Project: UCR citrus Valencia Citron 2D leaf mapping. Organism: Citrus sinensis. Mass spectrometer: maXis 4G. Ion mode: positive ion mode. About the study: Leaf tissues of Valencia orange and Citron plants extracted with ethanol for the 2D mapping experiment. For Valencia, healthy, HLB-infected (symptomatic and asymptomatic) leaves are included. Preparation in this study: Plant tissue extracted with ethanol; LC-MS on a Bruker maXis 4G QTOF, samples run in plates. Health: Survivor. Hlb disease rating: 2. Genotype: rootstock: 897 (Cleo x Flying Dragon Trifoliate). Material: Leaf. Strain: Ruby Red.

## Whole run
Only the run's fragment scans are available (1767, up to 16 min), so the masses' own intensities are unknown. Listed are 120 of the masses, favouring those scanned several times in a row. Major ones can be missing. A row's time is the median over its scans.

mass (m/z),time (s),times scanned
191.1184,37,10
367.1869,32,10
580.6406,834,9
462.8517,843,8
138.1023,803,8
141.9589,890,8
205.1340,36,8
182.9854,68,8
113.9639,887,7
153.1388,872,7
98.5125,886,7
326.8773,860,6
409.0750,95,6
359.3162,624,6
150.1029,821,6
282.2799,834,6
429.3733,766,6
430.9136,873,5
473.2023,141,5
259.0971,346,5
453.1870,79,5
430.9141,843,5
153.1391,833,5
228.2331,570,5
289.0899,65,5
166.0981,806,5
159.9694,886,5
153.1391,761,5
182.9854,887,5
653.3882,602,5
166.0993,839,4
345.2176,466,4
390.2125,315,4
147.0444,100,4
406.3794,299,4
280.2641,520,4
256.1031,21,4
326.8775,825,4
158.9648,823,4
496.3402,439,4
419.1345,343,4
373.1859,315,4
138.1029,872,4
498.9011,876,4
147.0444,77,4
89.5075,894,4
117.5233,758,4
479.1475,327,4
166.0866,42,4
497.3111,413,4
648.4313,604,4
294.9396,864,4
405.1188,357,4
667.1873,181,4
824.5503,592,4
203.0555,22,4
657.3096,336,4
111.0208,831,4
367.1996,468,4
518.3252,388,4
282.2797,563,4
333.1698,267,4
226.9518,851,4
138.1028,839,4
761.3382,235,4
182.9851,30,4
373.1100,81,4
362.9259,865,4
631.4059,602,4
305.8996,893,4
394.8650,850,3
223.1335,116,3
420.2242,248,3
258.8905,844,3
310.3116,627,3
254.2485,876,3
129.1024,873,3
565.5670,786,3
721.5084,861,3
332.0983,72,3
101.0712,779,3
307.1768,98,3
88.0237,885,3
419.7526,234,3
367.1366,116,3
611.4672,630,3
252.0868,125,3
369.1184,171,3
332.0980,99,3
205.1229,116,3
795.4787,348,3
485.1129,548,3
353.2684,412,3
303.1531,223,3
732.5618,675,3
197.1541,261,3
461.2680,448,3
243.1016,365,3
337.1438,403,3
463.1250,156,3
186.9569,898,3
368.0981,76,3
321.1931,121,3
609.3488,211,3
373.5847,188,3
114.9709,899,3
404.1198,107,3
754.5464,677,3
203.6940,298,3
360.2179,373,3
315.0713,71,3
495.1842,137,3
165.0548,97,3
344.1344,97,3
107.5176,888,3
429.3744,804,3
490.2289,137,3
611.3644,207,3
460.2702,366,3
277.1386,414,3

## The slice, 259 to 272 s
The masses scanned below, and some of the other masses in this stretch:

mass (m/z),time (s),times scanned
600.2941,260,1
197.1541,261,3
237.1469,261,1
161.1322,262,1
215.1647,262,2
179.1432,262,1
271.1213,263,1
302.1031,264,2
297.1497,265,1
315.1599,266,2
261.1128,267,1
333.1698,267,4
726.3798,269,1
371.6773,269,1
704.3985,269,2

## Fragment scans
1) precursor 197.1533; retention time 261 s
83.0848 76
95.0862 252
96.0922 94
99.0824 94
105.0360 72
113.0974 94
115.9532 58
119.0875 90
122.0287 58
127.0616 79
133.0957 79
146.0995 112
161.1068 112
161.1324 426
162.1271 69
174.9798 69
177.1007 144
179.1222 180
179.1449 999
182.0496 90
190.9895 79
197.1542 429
Ion formula C12H21O2+; adduct and structure open. A better scan would help confirm this.

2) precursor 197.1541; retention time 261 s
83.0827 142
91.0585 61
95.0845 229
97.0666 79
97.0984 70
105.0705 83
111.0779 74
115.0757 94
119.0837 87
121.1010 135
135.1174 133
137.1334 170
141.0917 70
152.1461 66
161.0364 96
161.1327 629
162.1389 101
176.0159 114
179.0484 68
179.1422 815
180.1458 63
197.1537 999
Ion formula C12H21O2+; adduct and structure open. A better scan would help confirm this.

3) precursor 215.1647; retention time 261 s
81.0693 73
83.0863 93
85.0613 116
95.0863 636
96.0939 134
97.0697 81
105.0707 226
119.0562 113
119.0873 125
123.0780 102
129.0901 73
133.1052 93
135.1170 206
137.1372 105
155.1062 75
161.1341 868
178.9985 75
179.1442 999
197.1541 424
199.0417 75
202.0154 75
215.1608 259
Likely formula C12H22O3 ([M+H]+, ion C12H23O3+). (p = 0.94).
Peak assignments:
- 81.0693 C6H9+
- 83.0863 C6H11+
- 95.0863 C7H11+
- 105.0707 C8H9+
- 135.1170 C10H15+
- 155.1062 C9H15O2+
- 179.1442 C12H19O+
- 197.1541 C12H21O2+

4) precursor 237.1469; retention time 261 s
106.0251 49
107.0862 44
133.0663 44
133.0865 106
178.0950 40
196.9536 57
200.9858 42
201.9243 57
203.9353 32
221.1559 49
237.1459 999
Elutes with scan 3, and the two masses fit one molecule, C12H22O3, as [M+H]+ there and [M+Na]+ here. So this ion is probably C12H22NaO3+.

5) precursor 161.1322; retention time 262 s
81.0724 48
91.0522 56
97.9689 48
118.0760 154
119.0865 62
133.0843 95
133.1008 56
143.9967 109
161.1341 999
Ion formula C12H17+; adduct and structure open. A better scan would help confirm this.

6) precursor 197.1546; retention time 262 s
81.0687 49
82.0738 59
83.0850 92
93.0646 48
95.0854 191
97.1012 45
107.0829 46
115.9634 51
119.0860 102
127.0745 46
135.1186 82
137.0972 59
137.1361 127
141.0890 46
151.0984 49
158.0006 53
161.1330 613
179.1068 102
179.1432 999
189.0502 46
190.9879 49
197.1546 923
Appears at about the same time as scan 3, and together they fit one molecule, C12H22O3, as [M+H]+ there and [M+H-H2O]+ here. The ion is then C12H21O2+.
Peak assignments:
- 83.0850 C6H11+
- 95.0854 C7H11+
- 97.1012 C7H13+
- 119.0860 C9H11+
- 137.0972 C9H13O+
- 161.1330 C12H17+
- 179.1432 C12H19O+
- 197.1546 precursor

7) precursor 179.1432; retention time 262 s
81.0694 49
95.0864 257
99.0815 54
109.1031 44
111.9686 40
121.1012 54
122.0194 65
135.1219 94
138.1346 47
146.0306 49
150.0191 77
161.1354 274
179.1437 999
Likely formula C12H18O ([M+H]+, ion C12H19O+).

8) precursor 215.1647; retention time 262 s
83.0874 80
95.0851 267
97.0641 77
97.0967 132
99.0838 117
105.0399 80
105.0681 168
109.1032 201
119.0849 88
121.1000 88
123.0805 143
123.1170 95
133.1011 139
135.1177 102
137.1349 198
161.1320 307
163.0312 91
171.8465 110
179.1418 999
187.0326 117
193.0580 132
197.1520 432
Ion formula C12H23O3+; adduct and structure open. A better scan would help confirm this.

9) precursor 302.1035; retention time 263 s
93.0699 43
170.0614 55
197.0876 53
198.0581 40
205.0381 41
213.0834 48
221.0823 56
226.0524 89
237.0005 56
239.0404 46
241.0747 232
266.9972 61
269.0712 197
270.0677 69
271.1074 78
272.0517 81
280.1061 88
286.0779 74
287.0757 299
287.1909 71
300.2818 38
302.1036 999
Ion formula probably C16H16NO5+.

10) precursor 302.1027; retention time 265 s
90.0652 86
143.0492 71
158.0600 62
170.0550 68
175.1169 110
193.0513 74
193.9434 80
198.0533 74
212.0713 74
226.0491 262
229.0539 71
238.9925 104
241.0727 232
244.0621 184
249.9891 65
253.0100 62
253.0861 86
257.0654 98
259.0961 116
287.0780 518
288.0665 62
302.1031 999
Likely formula C16H15NO5 ([M+H]+, ion C16H16NO5+).

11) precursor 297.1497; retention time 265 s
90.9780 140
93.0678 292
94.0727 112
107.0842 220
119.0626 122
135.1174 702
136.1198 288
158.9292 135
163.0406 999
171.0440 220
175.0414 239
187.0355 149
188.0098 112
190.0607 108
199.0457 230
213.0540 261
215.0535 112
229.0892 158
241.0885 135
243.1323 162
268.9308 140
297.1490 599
Likely formula C19H20O3 ([M+H]+, ion C19H21O3+). Much of the strong signal is not assigned to this ion.

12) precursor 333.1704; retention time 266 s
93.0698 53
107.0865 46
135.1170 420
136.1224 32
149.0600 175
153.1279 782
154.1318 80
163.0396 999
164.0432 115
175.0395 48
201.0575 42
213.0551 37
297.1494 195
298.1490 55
[M+H]+ of C19H24O5; best candidate, uncertain: Marmin, CC(=CCOc1ccc2ccc(=O)oc2c1)CCC(O)C(C)(C)O. (p = 0.64).
Candidates for C19H24O5 [M+H]+, with the chance of each:
- Marmin, CC(=CCOc1ccc2ccc(=O)oc2c1)CCC(O)C(C)(C)O (0.64)
- something else (0.36)
Peak assignments:
- 93.0698 C7H9+
- 107.0865 C8H11+
- 135.1170 C10H15+
- 149.0600 C9H9O2+
- 153.1279 C10H17O+
- 163.0396 C9H7O3+
- 175.0395 C10H7O3+
- 297.1494 C19H21O3+

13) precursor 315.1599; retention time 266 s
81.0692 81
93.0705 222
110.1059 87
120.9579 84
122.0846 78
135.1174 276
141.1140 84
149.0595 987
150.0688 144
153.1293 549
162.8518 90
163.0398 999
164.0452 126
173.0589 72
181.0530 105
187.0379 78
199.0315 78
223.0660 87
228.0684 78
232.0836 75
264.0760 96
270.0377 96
Likely formula C19H22O4 ([M+H]+, ion C19H23O4+). (p = 0.78).
Peak assignments:
- 81.0692 C6H9+
- 93.0705 C7H9+
- 135.1174 C10H15+
- 149.0595 C9H9O2+
- 150.0688 C9H10O2+•
- 163.0398 C9H7O3+

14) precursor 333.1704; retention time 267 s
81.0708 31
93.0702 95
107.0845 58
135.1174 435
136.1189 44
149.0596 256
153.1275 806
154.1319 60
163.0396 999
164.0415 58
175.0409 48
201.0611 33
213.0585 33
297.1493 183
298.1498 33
[M+H]+ of C19H24O5; best candidate, uncertain: Marmin, CC(=CCOc1ccc2ccc(=O)oc2c1)CCC(O)C(C)(C)O. (p = 0.63).
Candidates for C19H24O5 [M+H]+, with the chance of each:
- Marmin, CC(=CCOc1ccc2ccc(=O)oc2c1)CCC(O)C(C)(C)O (0.63)
- something else (0.37)
Peak assignments:
- 93.0702 C7H9+
- 135.1174 C10H15+
- 149.0596 C9H9O2+
- 153.1275 C10H17O+
- 163.0396 C9H7O3+
- 297.1493 C19H21O3+

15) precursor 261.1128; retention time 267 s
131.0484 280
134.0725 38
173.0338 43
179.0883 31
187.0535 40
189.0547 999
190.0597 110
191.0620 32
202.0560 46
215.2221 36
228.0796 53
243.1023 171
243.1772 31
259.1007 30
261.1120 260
Likely formula C15H16O4 ([M+H]+, ion C15H17O4+). A better scan would help confirm this. (p = 0.86).
Peak assignments:
- 131.0484 C9H7O+
- 189.0547 C11H9O3+
- 243.1023 C15H15O3+
- 261.1120 precursor

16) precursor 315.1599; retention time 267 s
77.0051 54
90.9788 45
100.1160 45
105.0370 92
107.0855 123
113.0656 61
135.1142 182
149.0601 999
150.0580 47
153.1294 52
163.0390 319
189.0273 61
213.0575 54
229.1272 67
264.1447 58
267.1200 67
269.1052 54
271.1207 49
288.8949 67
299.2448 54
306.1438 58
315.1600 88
Likely formula C19H22O4 ([M+H]+, ion C19H23O4+). (p = 0.80).
Peak assignments:
- 107.0855 C8H11+
- 149.0601 C9H9O2+
- 163.0390 C9H7O3+
- 315.1600 precursor

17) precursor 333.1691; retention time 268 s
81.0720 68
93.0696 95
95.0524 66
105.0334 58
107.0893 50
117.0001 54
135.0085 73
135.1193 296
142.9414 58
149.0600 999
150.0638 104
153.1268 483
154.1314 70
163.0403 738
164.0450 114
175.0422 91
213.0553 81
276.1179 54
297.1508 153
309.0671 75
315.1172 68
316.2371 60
Ion formula probably C19H25O5+. Another ion of the same compound would help confirm this. (p = 0.78).
Peak assignments:
- 93.0696 C7H9+
- 105.0334 C7H5O+
- 149.0600 C9H9O2+
- 153.1268 C10H17O+
- 163.0403 C9H7O3+

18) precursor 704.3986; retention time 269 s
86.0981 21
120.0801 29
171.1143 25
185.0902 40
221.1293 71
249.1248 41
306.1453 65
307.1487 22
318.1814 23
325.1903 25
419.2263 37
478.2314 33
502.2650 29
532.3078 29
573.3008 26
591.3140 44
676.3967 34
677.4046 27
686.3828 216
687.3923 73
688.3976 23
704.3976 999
Likely formula C34H53N7O9 ([M+H]+, ion C34H54N7O9+). (p = 0.85).
Peak assignments:
- 120.0801 C8H10N+
- 185.0902 C6H11N5O2+•
- 221.1293 C12H17N2O2+
- 249.1248 C13H17N2O3+
- 306.1453 C15H20N3O4+
- 318.1814 C17H24N3O3+
- 419.2263 C16H31N6O7+
- 478.2314 C22H32N5O7+
- 591.3140 C28H43N6O8+
- 704.3976 precursor

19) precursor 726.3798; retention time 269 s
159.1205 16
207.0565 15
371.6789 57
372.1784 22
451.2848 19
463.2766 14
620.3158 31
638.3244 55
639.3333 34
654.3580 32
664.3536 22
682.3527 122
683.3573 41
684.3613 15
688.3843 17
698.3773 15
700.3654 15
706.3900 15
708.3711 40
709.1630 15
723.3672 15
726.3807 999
Appears at about the same time as scan 18, and the two masses fit one molecule, C34H53N7O9, as [M+H]+ there and [M+Na]+ here. So this ion is probably C34H53N7NaO9+.
Peak assignments:
- 207.0565 C13H7N2O+
- 654.3580 C31H49N7NaO7+
- 682.3527 C32H49N7NaO8+
- 708.3711 C34H51N7NaO8+
- 726.3807 precursor

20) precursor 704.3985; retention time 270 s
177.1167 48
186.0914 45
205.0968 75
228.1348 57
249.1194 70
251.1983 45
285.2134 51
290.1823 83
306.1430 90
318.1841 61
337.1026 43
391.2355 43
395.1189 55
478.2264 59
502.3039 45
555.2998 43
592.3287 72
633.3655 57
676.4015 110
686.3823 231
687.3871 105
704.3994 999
Likely formula C34H53N7O9 ([M+H]+, ion C34H54N7O9+). A better scan would help confirm this. (p = 0.83).
Peak assignments:
- 186.0914 C12H12NO+
- 205.0968 C11H13N2O2+
- 228.1348 C10H18N3O3+
- 249.1194 C8H17N4O5+
- 251.1983 C12H23N6+
- 290.1823 C11H24N5O4+
- 391.2355 C20H31N4O4+
- 395.1189 C14H17N7O7+•
- 478.2264 C17H32N7O9+
- 555.2998 C33H39N4O4+
- 592.3287 C33H44N4O6+•
- 676.4015 C33H54N7O8+
- 704.3994 precursor

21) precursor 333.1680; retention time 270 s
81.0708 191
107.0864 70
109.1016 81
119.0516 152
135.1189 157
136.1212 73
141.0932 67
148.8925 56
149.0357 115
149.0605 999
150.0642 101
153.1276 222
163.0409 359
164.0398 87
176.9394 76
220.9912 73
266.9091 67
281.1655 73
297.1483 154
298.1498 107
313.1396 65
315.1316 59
Ion formula probably C17H26NaO5+. (p = 0.77).
Peak assignments:
- 81.0708 C6H9+
- 107.0864 C8H11+
- 109.1016 C8H13+
- 149.0605 C9H9O2+
- 153.1276 C10H17O+

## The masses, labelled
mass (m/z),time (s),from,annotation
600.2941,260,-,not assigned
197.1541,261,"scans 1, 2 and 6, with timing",probably [M+H-H2O]+ of the molecule that gives 215.1647 (C12H22O3)
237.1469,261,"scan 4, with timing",probably [M+Na]+ of the molecule that gives 215.1647 (C12H22O3)
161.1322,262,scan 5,probably C12H17+
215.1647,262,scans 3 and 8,probably C12H22O3 [M+H]+
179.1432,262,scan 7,probably C12H18O [M+H]+
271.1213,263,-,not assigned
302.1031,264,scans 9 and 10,probably C16H15NO5 [M+H]+
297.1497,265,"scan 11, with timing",probably [M+H-2H2O]+ of the molecule that gives 333.1698 (tentatively Marmin)
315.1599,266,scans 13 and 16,probably C19H22O4 [M+H]+
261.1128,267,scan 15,probably C15H16O4 [M+H]+
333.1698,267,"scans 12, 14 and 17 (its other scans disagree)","tentatively Marmin, C19H24O5 [M+H]+"
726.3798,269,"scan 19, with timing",probably [M+Na]+ of the molecule that gives 704.3985 (C34H53N7O9)
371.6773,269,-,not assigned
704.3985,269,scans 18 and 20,probably C34H53N7O9 [M+H]+

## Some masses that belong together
- At 262 s, 3 masses probably come from one molecule, C12H22O3: 215.1647 [M+H]+, 237.1469 [M+Na]+ and 197.1541 [M+H-H2O]+.
- At 267 s, 2 masses probably come from one molecule, tentatively Marmin (C19H24O5): 333.1698 [M+H]+ and 297.1497 [M+H-2H2O]+.
- At 269 s, 2 masses probably come from one molecule, C34H53N7O9: 704.3985 [M+H]+ and 726.3798 [M+Na]+.